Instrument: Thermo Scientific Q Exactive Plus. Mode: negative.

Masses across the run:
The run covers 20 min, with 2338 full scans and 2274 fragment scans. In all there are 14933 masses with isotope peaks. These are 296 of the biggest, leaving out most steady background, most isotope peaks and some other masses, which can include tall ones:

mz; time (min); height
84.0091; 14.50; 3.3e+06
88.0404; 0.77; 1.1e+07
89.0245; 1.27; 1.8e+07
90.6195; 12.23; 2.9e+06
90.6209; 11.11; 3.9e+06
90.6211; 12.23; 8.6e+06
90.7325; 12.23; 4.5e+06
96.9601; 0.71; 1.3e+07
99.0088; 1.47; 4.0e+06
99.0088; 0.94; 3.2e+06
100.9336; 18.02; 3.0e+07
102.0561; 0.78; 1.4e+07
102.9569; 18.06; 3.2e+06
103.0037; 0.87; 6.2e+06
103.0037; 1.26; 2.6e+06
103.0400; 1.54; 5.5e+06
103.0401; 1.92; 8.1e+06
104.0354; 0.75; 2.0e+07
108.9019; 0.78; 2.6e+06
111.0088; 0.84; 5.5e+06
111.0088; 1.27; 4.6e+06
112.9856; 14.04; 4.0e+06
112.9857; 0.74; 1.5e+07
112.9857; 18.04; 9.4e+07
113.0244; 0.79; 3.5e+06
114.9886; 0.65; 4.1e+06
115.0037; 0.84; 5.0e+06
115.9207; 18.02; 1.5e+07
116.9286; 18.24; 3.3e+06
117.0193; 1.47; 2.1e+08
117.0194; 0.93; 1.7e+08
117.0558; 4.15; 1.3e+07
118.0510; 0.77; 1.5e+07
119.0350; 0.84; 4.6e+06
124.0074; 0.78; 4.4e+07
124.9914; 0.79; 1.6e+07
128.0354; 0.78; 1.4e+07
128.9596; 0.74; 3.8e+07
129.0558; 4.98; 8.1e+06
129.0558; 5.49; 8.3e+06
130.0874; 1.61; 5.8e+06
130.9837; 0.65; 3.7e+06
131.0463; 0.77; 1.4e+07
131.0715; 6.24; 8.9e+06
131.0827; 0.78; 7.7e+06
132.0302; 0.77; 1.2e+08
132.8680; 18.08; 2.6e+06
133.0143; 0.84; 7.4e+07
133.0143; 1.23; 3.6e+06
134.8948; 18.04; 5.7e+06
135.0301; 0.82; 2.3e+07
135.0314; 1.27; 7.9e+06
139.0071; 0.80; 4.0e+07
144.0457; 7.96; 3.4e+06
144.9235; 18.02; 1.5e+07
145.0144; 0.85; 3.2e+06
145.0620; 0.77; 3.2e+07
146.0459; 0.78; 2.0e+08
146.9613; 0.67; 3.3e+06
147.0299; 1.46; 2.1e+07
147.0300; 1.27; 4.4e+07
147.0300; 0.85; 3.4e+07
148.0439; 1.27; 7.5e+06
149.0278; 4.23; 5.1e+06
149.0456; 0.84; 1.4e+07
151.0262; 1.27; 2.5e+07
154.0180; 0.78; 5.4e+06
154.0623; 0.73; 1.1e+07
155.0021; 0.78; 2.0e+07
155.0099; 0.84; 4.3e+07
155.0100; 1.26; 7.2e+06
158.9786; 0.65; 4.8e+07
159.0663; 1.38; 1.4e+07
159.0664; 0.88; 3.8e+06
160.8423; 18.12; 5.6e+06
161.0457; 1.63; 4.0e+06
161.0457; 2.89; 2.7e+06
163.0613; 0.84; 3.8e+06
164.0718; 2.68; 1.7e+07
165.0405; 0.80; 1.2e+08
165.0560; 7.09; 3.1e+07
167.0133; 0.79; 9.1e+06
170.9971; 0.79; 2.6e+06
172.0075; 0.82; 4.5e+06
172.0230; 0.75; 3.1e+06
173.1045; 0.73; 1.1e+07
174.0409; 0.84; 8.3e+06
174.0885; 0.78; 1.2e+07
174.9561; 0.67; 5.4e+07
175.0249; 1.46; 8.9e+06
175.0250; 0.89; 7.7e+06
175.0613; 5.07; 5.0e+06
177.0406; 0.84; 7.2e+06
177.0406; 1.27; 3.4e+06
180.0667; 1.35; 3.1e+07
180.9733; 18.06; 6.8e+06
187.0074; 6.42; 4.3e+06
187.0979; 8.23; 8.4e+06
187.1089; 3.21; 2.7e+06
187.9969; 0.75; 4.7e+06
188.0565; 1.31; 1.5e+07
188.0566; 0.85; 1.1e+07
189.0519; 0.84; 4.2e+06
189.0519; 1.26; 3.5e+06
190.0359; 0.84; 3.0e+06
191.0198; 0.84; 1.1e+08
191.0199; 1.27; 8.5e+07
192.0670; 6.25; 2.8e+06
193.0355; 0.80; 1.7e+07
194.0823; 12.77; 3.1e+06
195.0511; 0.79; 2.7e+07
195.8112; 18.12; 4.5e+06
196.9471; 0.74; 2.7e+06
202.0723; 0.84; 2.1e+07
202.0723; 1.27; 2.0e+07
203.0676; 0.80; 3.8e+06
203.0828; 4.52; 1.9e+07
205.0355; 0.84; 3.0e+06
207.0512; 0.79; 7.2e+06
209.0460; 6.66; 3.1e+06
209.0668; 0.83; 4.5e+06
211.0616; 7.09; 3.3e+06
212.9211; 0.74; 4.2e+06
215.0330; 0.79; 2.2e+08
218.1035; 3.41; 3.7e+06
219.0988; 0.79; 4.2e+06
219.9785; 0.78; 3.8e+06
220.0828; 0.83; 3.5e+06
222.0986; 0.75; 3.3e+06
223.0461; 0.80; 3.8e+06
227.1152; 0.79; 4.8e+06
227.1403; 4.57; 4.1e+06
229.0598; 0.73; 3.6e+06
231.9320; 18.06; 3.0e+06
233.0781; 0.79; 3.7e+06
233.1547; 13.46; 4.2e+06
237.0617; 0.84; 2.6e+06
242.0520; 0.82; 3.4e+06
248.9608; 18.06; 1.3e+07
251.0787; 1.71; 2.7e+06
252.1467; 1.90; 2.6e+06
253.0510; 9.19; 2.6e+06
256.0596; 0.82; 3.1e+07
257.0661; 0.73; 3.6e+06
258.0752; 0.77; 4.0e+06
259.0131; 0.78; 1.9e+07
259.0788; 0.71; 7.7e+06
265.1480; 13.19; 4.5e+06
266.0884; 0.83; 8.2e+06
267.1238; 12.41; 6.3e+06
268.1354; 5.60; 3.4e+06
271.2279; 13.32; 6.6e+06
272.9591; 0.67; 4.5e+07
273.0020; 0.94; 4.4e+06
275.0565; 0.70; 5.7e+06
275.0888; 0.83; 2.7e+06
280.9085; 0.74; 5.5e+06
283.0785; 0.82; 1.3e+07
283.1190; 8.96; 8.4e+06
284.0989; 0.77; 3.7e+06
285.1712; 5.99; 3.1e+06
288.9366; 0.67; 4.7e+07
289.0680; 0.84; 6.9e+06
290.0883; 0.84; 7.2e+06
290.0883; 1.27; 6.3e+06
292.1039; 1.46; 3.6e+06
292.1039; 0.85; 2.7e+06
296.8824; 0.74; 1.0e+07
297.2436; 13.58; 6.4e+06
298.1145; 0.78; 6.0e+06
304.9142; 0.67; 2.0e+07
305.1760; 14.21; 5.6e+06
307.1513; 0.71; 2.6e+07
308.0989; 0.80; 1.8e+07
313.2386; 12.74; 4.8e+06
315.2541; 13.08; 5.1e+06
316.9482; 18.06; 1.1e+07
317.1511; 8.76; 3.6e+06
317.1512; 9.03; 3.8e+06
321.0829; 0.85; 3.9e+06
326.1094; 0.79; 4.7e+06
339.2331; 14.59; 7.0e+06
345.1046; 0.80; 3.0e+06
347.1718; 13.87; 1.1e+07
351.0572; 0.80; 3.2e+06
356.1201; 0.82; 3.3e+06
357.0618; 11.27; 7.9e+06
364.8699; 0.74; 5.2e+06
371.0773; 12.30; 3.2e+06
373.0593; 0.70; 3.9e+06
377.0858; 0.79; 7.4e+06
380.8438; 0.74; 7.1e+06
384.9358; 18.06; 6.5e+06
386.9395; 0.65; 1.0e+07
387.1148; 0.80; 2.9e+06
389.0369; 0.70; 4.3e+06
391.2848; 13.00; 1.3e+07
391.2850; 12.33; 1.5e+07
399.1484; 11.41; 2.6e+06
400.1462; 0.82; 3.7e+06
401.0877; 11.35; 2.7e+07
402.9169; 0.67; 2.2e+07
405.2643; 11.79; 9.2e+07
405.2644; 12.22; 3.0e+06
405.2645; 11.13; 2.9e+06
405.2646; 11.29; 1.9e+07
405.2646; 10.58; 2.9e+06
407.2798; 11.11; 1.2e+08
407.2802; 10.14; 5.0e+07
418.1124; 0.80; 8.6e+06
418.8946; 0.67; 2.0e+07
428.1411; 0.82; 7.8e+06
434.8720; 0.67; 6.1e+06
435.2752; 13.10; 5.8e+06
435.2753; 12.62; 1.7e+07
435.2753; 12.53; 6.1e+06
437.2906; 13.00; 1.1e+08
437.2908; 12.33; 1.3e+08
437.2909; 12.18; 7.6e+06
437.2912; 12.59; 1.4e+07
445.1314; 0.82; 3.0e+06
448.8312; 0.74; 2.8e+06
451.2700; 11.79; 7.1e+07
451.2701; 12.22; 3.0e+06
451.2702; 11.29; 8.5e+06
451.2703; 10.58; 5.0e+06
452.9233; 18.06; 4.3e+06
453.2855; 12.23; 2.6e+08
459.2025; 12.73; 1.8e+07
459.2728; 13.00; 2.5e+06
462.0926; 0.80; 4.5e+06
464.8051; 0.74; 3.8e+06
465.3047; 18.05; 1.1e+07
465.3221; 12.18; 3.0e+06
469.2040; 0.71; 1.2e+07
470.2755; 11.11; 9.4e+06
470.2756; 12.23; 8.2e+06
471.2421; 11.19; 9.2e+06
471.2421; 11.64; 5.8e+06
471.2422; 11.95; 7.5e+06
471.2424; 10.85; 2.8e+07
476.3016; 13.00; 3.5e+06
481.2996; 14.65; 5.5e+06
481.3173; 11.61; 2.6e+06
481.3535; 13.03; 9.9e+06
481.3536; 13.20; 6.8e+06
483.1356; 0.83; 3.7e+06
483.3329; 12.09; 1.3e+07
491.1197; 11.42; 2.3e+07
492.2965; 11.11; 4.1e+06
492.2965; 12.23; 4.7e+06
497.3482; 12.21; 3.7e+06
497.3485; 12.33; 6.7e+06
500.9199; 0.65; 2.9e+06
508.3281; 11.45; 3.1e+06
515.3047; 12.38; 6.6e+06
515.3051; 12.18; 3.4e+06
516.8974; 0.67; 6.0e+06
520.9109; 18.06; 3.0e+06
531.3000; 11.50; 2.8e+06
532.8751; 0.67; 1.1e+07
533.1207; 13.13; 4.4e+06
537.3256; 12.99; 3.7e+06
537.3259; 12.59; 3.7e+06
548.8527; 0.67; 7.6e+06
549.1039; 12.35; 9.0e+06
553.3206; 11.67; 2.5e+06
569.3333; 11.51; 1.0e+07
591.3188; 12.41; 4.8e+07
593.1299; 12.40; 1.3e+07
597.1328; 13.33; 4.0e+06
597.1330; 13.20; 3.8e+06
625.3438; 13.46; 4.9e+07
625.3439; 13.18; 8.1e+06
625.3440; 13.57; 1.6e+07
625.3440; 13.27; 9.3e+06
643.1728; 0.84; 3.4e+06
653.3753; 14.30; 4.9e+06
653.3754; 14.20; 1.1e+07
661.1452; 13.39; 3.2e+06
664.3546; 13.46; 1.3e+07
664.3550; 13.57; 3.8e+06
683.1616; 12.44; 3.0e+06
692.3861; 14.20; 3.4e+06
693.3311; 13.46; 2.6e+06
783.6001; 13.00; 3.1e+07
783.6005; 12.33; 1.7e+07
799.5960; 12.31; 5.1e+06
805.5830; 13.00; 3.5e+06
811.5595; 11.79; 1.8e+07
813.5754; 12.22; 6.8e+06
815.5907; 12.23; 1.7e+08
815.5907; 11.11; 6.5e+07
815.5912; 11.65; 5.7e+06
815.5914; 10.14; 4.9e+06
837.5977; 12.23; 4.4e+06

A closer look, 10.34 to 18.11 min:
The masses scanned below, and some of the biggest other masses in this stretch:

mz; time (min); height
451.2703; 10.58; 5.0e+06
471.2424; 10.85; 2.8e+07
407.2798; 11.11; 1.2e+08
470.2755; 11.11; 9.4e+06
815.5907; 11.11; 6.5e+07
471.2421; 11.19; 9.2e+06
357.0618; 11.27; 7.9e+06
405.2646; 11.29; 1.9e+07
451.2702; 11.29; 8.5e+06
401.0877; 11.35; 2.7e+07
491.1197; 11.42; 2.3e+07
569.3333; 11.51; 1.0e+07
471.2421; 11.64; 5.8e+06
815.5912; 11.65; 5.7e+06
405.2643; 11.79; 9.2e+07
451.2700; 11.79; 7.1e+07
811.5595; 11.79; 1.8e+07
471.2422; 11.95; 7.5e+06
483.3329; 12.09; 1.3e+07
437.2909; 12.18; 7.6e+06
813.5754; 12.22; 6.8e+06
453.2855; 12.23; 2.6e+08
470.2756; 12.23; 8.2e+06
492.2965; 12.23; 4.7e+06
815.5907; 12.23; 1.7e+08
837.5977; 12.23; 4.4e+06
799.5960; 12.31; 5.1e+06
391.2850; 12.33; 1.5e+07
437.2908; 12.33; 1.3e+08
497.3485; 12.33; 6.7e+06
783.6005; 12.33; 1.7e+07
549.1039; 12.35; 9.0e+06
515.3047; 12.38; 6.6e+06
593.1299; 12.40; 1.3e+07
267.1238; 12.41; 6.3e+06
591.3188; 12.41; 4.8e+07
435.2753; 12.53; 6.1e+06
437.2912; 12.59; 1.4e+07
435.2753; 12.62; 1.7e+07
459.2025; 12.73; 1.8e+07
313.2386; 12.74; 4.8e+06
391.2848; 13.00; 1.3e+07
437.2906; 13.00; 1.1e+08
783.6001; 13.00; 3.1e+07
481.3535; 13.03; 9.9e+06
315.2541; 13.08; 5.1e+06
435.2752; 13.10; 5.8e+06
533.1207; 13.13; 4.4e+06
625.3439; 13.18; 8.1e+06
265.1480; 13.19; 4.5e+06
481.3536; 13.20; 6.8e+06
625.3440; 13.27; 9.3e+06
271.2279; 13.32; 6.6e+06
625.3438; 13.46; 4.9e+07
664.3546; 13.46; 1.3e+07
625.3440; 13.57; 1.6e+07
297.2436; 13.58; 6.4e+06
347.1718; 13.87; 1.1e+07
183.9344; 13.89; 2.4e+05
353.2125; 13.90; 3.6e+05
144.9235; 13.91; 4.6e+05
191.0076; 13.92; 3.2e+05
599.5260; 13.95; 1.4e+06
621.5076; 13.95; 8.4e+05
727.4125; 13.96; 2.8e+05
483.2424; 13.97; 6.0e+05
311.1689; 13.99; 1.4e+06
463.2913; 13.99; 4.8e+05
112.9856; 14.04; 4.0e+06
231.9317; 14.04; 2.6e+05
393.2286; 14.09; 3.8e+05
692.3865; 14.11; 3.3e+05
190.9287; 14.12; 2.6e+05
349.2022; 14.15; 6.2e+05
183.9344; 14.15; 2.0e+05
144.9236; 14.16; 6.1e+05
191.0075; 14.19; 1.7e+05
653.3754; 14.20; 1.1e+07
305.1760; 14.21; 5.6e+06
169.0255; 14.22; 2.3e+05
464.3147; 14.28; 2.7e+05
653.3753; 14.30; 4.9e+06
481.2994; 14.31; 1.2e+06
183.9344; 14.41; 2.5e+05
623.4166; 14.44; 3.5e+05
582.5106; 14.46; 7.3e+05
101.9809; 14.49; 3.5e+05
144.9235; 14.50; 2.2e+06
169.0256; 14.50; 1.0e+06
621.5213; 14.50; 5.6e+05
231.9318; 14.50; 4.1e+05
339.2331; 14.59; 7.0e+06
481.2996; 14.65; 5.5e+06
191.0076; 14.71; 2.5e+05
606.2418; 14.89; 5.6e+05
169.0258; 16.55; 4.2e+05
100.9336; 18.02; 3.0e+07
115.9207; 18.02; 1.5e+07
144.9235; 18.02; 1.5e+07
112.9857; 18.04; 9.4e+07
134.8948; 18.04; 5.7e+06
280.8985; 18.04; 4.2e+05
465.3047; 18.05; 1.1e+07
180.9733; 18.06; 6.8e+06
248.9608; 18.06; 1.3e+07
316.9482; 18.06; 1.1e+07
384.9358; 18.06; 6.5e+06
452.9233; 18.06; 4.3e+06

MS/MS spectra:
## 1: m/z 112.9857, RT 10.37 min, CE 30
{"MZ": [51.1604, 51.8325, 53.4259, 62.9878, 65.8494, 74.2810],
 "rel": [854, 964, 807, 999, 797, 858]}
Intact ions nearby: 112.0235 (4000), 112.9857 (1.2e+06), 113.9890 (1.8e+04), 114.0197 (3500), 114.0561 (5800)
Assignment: Ion formula C2F3O2-; adduct and structure open. This scan alone may not settle the call. Much of the strong signal is not assigned to this ion.

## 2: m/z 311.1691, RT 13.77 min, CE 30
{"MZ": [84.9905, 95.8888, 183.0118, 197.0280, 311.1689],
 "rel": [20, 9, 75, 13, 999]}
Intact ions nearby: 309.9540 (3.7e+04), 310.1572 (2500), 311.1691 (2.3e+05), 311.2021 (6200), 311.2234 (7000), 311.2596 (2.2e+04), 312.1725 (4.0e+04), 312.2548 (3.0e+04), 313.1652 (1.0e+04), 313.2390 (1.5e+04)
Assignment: [M-H]- of C17H28O3S; probably C11-LAS, CCCCCCC(CCCC)c1ccc(S(=O)(=O)O)cc1 or a near isomer. Class: Benzene and substituted derivatives.
Peak assignments: 183.0118 = C8H7O3S- (C9H20 lost); 197.0280 = C9H9O3S- (C8H18 lost); 311.1689 = C17H27O3S- (precursor)

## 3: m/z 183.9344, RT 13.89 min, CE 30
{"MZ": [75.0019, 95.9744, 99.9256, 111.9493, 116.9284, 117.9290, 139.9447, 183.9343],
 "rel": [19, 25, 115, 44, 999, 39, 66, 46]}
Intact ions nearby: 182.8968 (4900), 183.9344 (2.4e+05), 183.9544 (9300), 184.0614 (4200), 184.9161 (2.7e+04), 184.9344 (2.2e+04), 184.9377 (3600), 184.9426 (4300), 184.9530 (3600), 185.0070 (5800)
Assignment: Likely inorganic or metal-containing ion.

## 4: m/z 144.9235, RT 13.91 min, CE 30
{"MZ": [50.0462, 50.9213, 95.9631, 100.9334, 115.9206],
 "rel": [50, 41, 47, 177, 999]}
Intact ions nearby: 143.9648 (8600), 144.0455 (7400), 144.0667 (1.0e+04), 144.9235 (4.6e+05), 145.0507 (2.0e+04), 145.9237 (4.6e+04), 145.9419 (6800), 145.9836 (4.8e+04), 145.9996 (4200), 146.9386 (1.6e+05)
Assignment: Likely inorganic or metal-containing ion.

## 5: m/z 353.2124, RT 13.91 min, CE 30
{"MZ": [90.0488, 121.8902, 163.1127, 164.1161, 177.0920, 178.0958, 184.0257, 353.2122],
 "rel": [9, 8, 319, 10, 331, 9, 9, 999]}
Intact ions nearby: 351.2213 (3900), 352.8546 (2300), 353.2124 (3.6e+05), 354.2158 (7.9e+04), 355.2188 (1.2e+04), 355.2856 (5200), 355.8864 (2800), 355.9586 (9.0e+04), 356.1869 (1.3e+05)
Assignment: Likely formula C23H30O3 ([M-H]-, ion C23H29O3-). Class: Benzene and substituted derivatives.
Possible structures for C23H30O3 [M-H]- (probability): 10% Cc1cc(Cc2cc(C)cc(C(C)(C)C=O)c2O)c(O)c(C(C)(C)C)c1 (in silico); 9% Cc1cc(C(C)(C)C)cc(Cc2cc(C(C)(C)C)cc(C=O)c2O)c1O; 4% Cc1cc(Cc2cc(C=O)cc(C(C)(C)C)c2O)c(O)c(C(C)(C)C)c1 (in silico); 3% bis(3-tert-butyl-2-hydroxy-5-methylphenyl)methanone, Cc1cc(C(=O)c2cc(C)cc(C(C)(C)C)c2O)c(O)c(C(C)(C)C)c1; 74% something else
Peak assignments: 163.1127 = C11H15O- (C12H14O2 lost); 177.0920 = C11H13O2- (C12H16O lost); 353.2122 = C23H29O3- (precursor)

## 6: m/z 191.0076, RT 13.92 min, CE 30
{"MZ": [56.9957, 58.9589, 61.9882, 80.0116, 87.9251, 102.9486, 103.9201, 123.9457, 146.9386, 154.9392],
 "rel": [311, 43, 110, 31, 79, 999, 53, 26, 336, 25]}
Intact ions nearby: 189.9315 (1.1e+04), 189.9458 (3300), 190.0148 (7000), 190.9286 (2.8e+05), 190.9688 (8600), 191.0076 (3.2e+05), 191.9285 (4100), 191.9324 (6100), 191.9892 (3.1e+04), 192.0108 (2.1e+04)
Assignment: Best ion formula, uncertain: C6H4N2NaO4-. Another ion of the same compound would help confirm this. Much of the strong signal is not assigned to this ion.

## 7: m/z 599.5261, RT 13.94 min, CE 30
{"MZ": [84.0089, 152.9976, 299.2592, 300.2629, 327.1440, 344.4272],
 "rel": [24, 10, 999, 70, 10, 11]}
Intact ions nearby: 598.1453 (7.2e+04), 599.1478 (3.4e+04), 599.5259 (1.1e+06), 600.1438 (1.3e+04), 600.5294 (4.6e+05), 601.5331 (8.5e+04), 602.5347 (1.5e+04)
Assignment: Best ion formula, uncertain: C36H71O6-.
Peak assignments: 299.2592 = C18H35O3-

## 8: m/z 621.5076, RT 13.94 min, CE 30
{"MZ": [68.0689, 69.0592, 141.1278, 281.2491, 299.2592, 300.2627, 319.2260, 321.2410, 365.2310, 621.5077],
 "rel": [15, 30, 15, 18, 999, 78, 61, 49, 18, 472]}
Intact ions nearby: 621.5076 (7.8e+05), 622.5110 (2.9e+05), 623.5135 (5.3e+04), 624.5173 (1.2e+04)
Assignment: Ion formula C36H70NaO6-; adduct and structure open. Another ion of the same compound would help confirm this.
Peak assignments: 299.2592 = C18H35O3-; 319.2260 = C18H32NaO3-; 321.2410 = C18H34NaO3-; 621.5077 = C36H70NaO6- (precursor)

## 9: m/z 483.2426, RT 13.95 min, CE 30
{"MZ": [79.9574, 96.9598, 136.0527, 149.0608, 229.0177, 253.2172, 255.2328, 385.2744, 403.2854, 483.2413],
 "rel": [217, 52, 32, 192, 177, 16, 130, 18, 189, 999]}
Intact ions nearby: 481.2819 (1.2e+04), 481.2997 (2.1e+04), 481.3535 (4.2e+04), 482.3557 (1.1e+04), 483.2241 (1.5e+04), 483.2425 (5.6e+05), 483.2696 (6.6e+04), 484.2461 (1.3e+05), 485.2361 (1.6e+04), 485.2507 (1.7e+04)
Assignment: Likely formula C25H40O7S ([M-H]-, ion C25H39O7S-).
Possible structures for C25H40O7S [M-H]- (probability): 13% Cc1c(OS(=O)(=O)O)cc2c(c1C)OC(C)(CCCC(C)CCCC(C)CCC(=O)O)CC2 (in silico); 87% something else
Peak assignments: 96.9598 = HO4S-; 136.0527 = C8H8O2-•; 149.0608 = C9H9O2-; 229.0177 = C9H9O5S-; 253.2172 = C16H29O2-; 255.2328 = C16H31O2-; 385.2744 = C25H37O3- (H2O4S lost); 403.2854 = C25H39O4- (SO3 lost); 483.2413 = C25H39O7S- (precursor)

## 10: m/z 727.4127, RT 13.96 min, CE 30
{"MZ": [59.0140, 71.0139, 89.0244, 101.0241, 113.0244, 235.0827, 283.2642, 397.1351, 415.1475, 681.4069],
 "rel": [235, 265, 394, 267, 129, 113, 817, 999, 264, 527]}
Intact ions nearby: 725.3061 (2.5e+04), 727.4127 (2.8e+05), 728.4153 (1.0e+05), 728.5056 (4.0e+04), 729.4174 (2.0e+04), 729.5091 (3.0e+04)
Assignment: Ion formula C34H63O16-; adduct and structure open.
Peak assignments: 59.0140 = C2H3O2-; 71.0139 = C3H3O2-; 89.0244 = C3H5O3-; 101.0241 = C4H5O3-; 113.0244 = C5H5O3-; 235.0827 = C9H15O7-; 283.2642 = C18H35O2-; 397.1351 = C15H25O12-; 681.4069 = C33H61O14- (CH2O2 lost)

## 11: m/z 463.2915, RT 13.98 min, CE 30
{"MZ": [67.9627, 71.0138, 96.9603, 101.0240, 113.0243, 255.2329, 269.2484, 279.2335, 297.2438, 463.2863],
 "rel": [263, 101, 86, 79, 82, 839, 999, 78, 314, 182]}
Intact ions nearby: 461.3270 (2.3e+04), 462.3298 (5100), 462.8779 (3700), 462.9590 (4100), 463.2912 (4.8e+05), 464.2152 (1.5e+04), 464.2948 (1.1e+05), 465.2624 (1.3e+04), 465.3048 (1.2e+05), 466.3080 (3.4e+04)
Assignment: Likely formula C22H42O7 ([M+HCOO]-, ion C23H43O9-).
Possible structures for C22H42O7 [M+HCOO]- (probability): 15% CCCCCCCCCCCCCCCC(=O)OCC1OC(O)C(O)C(O)C1O; 14% 3,4,5-trihydroxy-6-(hydroxymethyl)oxan-2-yl hexadecanoate, CCCCCCCCCCCCCCCC(=O)OC1OC(CO)C(O)C(O)C1O; 71% something else
Peak assignments: 71.0138 = C3H3O2-; 101.0240 = C4H5O3-; 113.0243 = C5H5O3-; 255.2329 = C16H31O2-; 269.2484 = C17H33O2- (C6H10O7 lost); 279.2335 = C18H31O2- (C5H12O7 lost); 297.2438 = C18H33O3- (C5H10O6 lost); 463.2863 = C23H43O9- (precursor)

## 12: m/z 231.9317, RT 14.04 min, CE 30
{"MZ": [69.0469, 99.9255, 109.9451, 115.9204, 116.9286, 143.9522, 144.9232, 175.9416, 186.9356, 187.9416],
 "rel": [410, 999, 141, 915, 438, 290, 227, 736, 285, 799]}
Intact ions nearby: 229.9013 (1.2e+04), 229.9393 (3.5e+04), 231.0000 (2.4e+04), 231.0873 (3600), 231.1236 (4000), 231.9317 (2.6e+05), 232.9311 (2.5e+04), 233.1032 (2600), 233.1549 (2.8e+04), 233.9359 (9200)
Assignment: Likely inorganic or metal-containing ion.

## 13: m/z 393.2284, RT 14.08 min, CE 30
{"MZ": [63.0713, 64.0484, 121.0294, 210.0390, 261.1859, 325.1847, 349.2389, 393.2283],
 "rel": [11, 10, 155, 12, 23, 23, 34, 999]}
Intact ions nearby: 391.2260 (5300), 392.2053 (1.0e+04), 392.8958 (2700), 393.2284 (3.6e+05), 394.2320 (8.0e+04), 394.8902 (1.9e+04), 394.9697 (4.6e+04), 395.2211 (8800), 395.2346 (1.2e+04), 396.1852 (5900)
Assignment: Likely formula C22H34O6 ([M-H]-, ion C22H33O6-). Class: Benzene and substituted derivatives.
Peak assignments: 121.0294 = C7H5O2-; 261.1859 = C17H25O2- (C5H8O4 lost); 349.2389 = C21H33O4- (CO2 lost); 393.2283 = C22H33O6- (precursor)

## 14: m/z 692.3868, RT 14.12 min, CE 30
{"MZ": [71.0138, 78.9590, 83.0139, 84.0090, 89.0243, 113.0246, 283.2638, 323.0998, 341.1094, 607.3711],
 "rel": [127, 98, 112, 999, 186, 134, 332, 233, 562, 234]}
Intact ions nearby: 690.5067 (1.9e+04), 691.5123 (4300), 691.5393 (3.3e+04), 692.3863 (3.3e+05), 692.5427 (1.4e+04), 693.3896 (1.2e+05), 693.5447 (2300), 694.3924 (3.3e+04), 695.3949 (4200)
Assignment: Unknown.

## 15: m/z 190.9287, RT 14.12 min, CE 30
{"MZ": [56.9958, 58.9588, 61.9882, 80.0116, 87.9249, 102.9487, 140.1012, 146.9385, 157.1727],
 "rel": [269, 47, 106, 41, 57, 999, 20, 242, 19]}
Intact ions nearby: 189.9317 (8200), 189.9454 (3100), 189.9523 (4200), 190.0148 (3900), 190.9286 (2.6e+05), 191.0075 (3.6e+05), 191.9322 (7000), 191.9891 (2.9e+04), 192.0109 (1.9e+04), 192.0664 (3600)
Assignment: Likely inorganic or metal-containing ion. The spectrum may be mixed.

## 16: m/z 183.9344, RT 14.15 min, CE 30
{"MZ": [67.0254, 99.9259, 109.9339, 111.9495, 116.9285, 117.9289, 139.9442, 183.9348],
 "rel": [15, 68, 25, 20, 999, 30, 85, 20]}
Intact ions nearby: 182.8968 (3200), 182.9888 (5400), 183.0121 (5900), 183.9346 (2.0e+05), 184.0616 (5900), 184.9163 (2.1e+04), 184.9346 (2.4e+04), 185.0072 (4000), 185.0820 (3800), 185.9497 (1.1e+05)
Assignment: Likely inorganic or metal-containing ion.

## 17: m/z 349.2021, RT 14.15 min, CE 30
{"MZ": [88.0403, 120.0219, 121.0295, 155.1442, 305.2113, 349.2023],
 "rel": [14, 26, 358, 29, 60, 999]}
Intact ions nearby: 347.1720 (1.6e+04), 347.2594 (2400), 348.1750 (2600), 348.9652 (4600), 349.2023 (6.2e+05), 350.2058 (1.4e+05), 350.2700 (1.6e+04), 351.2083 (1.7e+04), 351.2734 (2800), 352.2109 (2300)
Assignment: Likely formula C20H30O5 ([M-H]-, ion C20H29O5-). Class: Benzene and substituted derivatives.
Possible structures for C20H30O5 [M-H]- (probability): 14% CCCCCCCCCCOCCOC(=O)c1ccc(C(=O)O)cc1 (in silico); 86% something else
Peak assignments: 121.0295 = C7H5O2-; 155.1442 = C10H19O- (C10H10O4 lost); 305.2113 = C19H29O3- (CO2 lost); 349.2023 = C20H29O5- (precursor)

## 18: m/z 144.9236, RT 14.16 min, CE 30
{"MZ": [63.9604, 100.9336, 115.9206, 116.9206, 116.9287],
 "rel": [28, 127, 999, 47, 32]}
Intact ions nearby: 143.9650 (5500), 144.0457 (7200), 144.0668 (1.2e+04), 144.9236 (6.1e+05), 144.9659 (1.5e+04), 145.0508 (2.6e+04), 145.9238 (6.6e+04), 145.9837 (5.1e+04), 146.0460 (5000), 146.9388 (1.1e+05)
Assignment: Likely inorganic or metal-containing ion.

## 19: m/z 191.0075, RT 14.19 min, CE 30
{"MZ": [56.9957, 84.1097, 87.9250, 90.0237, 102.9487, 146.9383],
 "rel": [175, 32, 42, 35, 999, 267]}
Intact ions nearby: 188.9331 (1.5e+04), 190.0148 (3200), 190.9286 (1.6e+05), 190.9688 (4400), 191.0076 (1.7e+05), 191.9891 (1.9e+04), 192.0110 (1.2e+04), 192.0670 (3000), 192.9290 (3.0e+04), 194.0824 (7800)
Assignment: Best ion formula, uncertain: C6H4N2NaO4-. Another ion of the same compound would help confirm this. Much of the strong signal is not assigned to this ion.

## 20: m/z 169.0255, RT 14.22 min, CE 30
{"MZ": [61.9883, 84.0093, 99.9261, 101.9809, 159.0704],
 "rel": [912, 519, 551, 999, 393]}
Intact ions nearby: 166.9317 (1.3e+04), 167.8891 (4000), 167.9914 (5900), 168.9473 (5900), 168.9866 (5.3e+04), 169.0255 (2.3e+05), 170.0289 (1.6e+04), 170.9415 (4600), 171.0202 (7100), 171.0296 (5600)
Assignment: Best ion formula, uncertain: C6H5N2O4-. Much of the strong signal is not assigned to this ion.

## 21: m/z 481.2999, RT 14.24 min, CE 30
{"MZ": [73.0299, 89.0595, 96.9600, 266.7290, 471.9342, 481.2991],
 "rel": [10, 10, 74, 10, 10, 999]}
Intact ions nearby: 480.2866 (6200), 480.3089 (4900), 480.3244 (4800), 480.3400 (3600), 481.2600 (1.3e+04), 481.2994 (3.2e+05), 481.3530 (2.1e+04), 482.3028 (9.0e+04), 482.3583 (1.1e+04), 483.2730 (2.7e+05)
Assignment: Likely formula C27H46O5S ([M-H]-, ion C27H45O5S-). Class: Steroids and steroid derivatives.
Possible structures for C27H46O5S [M-H]- (probability): 34% larsucosterol, CC(CCCC(C)(C)O)C1CCC2C3CC=C4CC(OS(=O)(=O)O)CCC4(C)C3CCC12C; 8% hydroxycholesterol 24-sulfate, CC(C)C(CCC(C)C1CCC2C3CC=C4CC(O)CCC4(C)C3CCC12C)OS(=O)(=O)O; 7% hydroxycholesterol 3-sulfate, CC(C)C(O)CCC(C)C1CCC2C3CC=C4CC(OS(=O)(=O)O)CCC4(C)C3CCC12C; 6% CC(C)CCCC(C)C1CCC2C3CC=C4CC(O)(OS(=O)(=O)O)CCC4(C)C3CCC12C; 4% 26-hydroxycholesterol 3-sulfate, CC(CO)CCCC(C)C1CCC2C3CC=C4CC(OS(=O)(=O)O)CCC4(C)C3CCC12C; 41% something else
Peak assignments: 73.0299 = C3H5O2-; 96.9600 = HO4S-; 481.2991 = C27H45O5S- (precursor)

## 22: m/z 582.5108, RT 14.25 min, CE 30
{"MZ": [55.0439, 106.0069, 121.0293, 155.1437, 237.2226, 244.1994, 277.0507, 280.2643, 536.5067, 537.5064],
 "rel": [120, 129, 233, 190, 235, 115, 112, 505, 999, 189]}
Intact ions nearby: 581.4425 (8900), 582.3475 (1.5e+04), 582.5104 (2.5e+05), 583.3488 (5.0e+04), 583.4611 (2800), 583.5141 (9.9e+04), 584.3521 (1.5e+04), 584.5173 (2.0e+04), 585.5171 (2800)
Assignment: Ion formula C35H68NO5-; adduct and structure open.

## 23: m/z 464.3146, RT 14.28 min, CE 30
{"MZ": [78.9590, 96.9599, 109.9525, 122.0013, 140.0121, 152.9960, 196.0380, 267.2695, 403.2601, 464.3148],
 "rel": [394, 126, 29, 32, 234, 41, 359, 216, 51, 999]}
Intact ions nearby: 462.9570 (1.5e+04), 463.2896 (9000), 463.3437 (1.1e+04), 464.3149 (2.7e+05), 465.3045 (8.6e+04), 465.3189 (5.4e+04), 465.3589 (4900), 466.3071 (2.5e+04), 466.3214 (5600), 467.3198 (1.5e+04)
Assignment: Ion formula C23H47NO6P-; adduct and structure open. Class: Glycerophospholipids.
Peak assignments: 78.9590 = O3P-; 122.0013 = C2H5NO3P-; 140.0121 = C2H7NO4P-; 152.9960 = C3H6O5P-; 196.0380 = C5H11NO5P-; 267.2695 = C18H35O- (C5H12NO5P lost); 464.3148 = C23H47NO6P- (precursor)

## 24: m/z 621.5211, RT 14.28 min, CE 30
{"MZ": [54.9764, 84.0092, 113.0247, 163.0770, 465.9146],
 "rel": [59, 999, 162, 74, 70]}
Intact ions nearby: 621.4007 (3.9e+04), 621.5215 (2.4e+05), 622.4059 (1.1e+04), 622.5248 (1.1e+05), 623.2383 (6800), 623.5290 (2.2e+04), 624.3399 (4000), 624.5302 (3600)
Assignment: Tentative formulas, best first: C37H69N2O5- 0.51. If C37H69N2O5-: assigned product ions: 163.0770 C10H11O2-, 113.0247 C5H5O3-, 84.0092 C3H2NO2-.

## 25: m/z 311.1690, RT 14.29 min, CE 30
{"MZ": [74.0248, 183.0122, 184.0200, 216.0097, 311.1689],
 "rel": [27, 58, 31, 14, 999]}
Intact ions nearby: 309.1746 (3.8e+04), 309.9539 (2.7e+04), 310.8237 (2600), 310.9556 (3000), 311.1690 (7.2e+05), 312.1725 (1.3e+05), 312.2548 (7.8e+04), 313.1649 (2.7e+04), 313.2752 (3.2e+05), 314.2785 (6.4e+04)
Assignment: Likely formula C17H28O3S ([M-H]-, ion C17H27O3S-). Class: Benzene and substituted derivatives.
Possible structures for C17H28O3S [M-H]- (probability): 28% 4-undecylbenzenesulfonic acid, CCCCCCCCCCCc1ccc(S(=O)(=O)O)cc1; 10% 4-undecan-3-ylbenzenesulfonic acid, CCCCCCCCC(CC)c1ccc(S(=O)(=O)O)cc1; 9% 4-undecan-2-ylbenzenesulfonic acid, CCCCCCCCCC(C)c1ccc(S(=O)(=O)O)cc1; 5% C11-LAS, CCCCCCC(CCCC)c1ccc(S(=O)(=O)O)cc1; 3% 4-(7-methyldecan-2-yl)benzenesulfonic acid, CCCC(C)CCCCC(C)c1ccc(S(=O)(=O)O)cc1; 45% something else
Peak assignments: 183.0122 = C8H7O3S- (C9H20 lost); 184.0200 = C8H8O3S-•; 311.1689 = C17H27O3S- (precursor)

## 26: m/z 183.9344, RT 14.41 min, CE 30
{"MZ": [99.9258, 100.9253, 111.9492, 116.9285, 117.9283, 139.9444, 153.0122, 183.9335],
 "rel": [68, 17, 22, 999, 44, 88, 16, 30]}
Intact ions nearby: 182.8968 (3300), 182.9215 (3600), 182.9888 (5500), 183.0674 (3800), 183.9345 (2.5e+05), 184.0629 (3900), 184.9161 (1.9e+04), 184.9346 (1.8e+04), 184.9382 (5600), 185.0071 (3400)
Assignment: Likely inorganic or metal-containing ion.

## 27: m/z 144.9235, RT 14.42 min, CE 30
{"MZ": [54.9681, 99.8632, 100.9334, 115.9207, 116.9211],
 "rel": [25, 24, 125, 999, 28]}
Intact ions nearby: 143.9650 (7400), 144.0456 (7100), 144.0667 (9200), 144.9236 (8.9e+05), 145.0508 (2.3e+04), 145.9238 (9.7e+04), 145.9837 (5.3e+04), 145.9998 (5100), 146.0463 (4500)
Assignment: Likely inorganic or metal-containing ion. This scan alone may not settle the call.

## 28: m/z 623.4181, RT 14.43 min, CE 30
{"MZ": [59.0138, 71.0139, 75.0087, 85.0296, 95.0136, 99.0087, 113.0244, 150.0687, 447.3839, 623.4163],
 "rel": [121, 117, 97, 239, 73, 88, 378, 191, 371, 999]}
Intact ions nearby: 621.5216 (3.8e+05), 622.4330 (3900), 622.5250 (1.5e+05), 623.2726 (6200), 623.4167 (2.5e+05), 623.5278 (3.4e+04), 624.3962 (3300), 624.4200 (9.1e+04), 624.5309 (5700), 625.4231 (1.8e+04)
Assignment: Likely formula C35H60O9 ([M-H]-, ion C35H59O9-). Class: Prenol lipids.
Peak assignments: 59.0138 = C2H3O2-; 71.0139 = C3H3O2-; 75.0087 = C2H3O3-; 85.0296 = C4H5O2-; 95.0136 = C5H3O2-; 99.0087 = C4H3O3-; 113.0244 = C5H5O3-; 150.0687 = C9H10O2-•; 447.3839 = C29H51O3- (C6H8O6 lost); 623.4163 = C35H59O9- (precursor)

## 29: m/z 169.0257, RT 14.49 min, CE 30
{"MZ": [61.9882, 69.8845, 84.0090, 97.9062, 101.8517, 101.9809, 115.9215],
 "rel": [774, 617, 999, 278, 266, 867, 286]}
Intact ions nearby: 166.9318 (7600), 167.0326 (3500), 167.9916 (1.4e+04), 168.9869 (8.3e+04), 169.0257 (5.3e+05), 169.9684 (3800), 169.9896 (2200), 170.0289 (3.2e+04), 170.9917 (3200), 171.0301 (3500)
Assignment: Best ion formula, uncertain: C6H5N2O4-. Much of the strong signal is not assigned to this ion.

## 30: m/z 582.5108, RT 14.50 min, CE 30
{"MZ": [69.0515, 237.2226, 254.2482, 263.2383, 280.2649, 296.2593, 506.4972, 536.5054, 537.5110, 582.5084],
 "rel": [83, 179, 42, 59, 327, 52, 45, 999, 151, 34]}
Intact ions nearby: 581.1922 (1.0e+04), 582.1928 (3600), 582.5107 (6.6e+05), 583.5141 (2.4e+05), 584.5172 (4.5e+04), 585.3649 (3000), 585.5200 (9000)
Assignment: Ion formula C35H68NO5-; adduct and structure open. Class: Sphingolipids.
Peak assignments: 237.2226 = C16H29O-; 254.2482 = C16H32NO-; 263.2383 = C18H31O-; 280.2649 = C18H34NO-; 296.2593 = C18H34NO2-; 536.5054 = C34H66NO3- (CH2O2 lost); 582.5084 = C35H68NO5- (precursor)

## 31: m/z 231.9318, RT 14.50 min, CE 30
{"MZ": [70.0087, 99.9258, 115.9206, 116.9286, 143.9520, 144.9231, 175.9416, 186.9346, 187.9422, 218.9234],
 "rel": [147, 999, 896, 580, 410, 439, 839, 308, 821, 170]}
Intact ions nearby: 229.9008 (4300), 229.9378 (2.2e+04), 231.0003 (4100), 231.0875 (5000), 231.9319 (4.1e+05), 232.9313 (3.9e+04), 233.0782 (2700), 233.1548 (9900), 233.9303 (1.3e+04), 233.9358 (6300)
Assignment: Likely inorganic or metal-containing ion.

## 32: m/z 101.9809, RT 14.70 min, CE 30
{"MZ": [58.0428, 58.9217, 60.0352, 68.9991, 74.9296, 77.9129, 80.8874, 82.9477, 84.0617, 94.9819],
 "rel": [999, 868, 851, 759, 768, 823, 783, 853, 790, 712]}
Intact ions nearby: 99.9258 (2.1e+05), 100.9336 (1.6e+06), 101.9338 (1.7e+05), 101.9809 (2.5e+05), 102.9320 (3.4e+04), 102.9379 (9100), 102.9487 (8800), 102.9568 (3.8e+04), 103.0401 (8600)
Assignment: Likely inorganic or metal-containing ion.

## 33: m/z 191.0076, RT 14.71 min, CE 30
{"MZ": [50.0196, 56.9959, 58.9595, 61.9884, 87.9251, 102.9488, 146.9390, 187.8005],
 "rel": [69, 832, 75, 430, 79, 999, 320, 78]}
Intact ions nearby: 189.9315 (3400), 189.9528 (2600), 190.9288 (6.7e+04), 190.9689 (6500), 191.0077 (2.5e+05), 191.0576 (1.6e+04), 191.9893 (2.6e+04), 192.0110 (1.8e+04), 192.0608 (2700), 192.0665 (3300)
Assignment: Best ion formula, uncertain: C6H4N2NaO4-. Another ion of the same compound would help confirm this. Much of the strong signal is not assigned to this ion.

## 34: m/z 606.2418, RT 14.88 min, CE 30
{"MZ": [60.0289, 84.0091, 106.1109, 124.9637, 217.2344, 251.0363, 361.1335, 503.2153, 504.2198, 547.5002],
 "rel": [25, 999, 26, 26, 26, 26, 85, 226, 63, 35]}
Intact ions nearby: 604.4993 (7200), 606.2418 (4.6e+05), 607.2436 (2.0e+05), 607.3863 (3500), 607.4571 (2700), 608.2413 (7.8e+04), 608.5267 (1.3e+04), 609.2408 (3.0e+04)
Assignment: No confident match or formula.

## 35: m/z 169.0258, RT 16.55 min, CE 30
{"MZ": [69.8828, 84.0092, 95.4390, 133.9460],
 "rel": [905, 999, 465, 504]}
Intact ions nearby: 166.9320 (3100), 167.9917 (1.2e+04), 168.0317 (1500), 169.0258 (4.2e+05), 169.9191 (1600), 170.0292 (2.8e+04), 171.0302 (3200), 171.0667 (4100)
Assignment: Ion formula C6H5N2O4-; adduct and structure open. Much of the strong signal is not assigned to this ion.

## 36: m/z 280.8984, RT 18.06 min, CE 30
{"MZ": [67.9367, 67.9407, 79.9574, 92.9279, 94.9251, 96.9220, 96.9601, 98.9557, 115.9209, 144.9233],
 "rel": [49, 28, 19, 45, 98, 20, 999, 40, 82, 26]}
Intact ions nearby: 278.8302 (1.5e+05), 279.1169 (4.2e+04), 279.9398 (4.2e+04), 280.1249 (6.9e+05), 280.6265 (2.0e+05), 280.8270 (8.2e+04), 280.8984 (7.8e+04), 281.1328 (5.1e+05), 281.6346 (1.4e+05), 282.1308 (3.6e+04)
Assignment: Likely inorganic or metal-containing ion. The spectrum may be mixed.

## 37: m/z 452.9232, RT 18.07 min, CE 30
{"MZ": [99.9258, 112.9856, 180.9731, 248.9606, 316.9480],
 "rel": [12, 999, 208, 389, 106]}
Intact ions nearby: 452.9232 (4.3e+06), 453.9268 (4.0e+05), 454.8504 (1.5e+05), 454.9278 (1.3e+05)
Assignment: Likely inorganic or metal-containing ion.

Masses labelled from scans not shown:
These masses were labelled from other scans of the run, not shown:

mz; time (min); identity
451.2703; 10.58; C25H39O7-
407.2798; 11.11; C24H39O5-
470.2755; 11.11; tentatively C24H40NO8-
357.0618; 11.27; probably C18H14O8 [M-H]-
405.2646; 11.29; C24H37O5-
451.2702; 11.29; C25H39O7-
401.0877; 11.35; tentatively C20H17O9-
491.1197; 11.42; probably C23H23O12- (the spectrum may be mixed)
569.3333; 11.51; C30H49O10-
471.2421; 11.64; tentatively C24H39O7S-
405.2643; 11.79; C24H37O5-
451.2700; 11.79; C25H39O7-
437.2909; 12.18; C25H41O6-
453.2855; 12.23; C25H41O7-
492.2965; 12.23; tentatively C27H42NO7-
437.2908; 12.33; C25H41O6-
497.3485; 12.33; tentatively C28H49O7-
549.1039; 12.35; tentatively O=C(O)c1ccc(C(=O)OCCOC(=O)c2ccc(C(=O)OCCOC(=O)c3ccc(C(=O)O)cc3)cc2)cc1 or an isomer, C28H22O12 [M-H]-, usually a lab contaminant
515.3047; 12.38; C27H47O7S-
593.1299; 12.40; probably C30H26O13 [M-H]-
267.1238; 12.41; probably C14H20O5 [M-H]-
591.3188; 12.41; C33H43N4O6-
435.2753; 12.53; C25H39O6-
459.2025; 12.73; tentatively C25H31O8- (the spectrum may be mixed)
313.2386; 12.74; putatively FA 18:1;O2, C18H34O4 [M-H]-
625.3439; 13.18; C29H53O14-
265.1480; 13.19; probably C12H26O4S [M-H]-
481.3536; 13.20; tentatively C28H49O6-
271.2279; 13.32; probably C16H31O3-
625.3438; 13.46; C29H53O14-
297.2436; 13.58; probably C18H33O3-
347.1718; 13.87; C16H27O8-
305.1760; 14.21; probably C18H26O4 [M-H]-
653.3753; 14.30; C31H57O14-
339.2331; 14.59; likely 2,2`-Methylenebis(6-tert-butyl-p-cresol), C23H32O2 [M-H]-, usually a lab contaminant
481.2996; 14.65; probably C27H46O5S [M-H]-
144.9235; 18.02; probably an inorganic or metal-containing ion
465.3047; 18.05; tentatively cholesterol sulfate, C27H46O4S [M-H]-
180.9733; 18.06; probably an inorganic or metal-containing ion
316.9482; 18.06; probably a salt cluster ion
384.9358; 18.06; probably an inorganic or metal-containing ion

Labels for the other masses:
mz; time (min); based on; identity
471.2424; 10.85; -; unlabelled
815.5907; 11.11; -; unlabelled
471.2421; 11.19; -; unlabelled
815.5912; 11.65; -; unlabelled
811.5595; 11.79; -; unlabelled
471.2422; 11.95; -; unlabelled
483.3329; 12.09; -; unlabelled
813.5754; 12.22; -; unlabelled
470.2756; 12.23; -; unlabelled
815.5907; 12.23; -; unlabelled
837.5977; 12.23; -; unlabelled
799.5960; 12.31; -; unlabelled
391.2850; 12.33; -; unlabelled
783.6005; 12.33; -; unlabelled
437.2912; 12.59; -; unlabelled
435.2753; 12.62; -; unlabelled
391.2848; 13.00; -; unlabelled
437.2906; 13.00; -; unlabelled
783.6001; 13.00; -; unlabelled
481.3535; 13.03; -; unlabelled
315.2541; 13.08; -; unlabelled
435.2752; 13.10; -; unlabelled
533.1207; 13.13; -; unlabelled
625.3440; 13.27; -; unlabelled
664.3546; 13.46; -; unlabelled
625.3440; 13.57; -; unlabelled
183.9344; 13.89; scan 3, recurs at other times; probably an inorganic or metal-containing ion (perhaps background, or a peak's tail)
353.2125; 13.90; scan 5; probably C23H30O3 [M-H]-
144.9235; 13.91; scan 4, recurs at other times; probably an inorganic or metal-containing ion (perhaps background, or a peak's tail)
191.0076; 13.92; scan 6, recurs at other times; tentatively C6H4N2NaO4- (the spectrum may be mixed) (perhaps background, or a peak's tail)
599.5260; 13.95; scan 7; tentatively C36H71O6-
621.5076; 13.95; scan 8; probably C36H70NaO6-
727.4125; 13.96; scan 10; C34H63O16-
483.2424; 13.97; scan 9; probably C25H40O7S [M-H]-
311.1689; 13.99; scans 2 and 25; likely C11-LAS or an isomer, C17H28O3S [M-H]-, usually a lab contaminant
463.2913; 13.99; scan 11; probably C22H42O7 [M+HCOO]-
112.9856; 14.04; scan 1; probably C2F3O2- (the spectrum may be mixed)
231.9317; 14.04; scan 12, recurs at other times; probably an inorganic or metal-containing ion (perhaps background, or a peak's tail)
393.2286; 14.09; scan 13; probably C22H34O6 [M-H]-
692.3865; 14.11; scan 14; unlabelled
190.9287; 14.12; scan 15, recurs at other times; probably an inorganic or metal-containing ion (perhaps background, or a peak's tail)
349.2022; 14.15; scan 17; probably C20H30O5 [M-H]-
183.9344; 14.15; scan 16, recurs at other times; probably an inorganic or metal-containing ion (perhaps background, or a peak's tail)
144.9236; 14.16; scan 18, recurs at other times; probably an inorganic or metal-containing ion (perhaps background, or a peak's tail)
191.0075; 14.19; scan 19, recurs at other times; tentatively C6H4N2NaO4- (the spectrum may be mixed) (perhaps background, or a peak's tail)
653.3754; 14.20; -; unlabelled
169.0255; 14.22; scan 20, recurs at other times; tentatively C6H5N2O4- (the spectrum may be mixed) (perhaps background, or a peak's tail)
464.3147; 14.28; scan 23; C23H47NO6P-
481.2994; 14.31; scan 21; probably C27H46O5S [M-H]-
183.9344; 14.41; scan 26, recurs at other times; probably an inorganic or metal-containing ion (perhaps background, or a peak's tail)
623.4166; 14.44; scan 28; probably C35H60O9 [M-H]-
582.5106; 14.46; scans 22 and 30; probably C35H68NO5-
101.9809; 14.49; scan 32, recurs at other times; probably an inorganic or metal-containing ion (perhaps background, or a peak's tail)
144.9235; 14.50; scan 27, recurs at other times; probably an inorganic or metal-containing ion (perhaps background, or a peak's tail)
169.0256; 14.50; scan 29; tentatively C6H5N2O4- (the spectrum may be mixed)
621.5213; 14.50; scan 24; unlabelled
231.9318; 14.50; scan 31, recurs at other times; probably an inorganic or metal-containing ion (perhaps background, or a peak's tail)
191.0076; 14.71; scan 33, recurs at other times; tentatively C6H4N2NaO4- (the spectrum may be mixed) (perhaps background, or a peak's tail)
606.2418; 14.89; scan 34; unlabelled
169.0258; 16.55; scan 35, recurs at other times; probably C6H5N2O4- (the spectrum may be mixed) (perhaps background, or a peak's tail)
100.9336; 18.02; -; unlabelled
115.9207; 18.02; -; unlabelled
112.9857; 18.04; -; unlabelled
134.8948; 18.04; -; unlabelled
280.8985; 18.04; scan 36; probably an inorganic or metal-containing ion
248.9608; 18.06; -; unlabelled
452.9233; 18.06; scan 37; probably an inorganic or metal-containing ion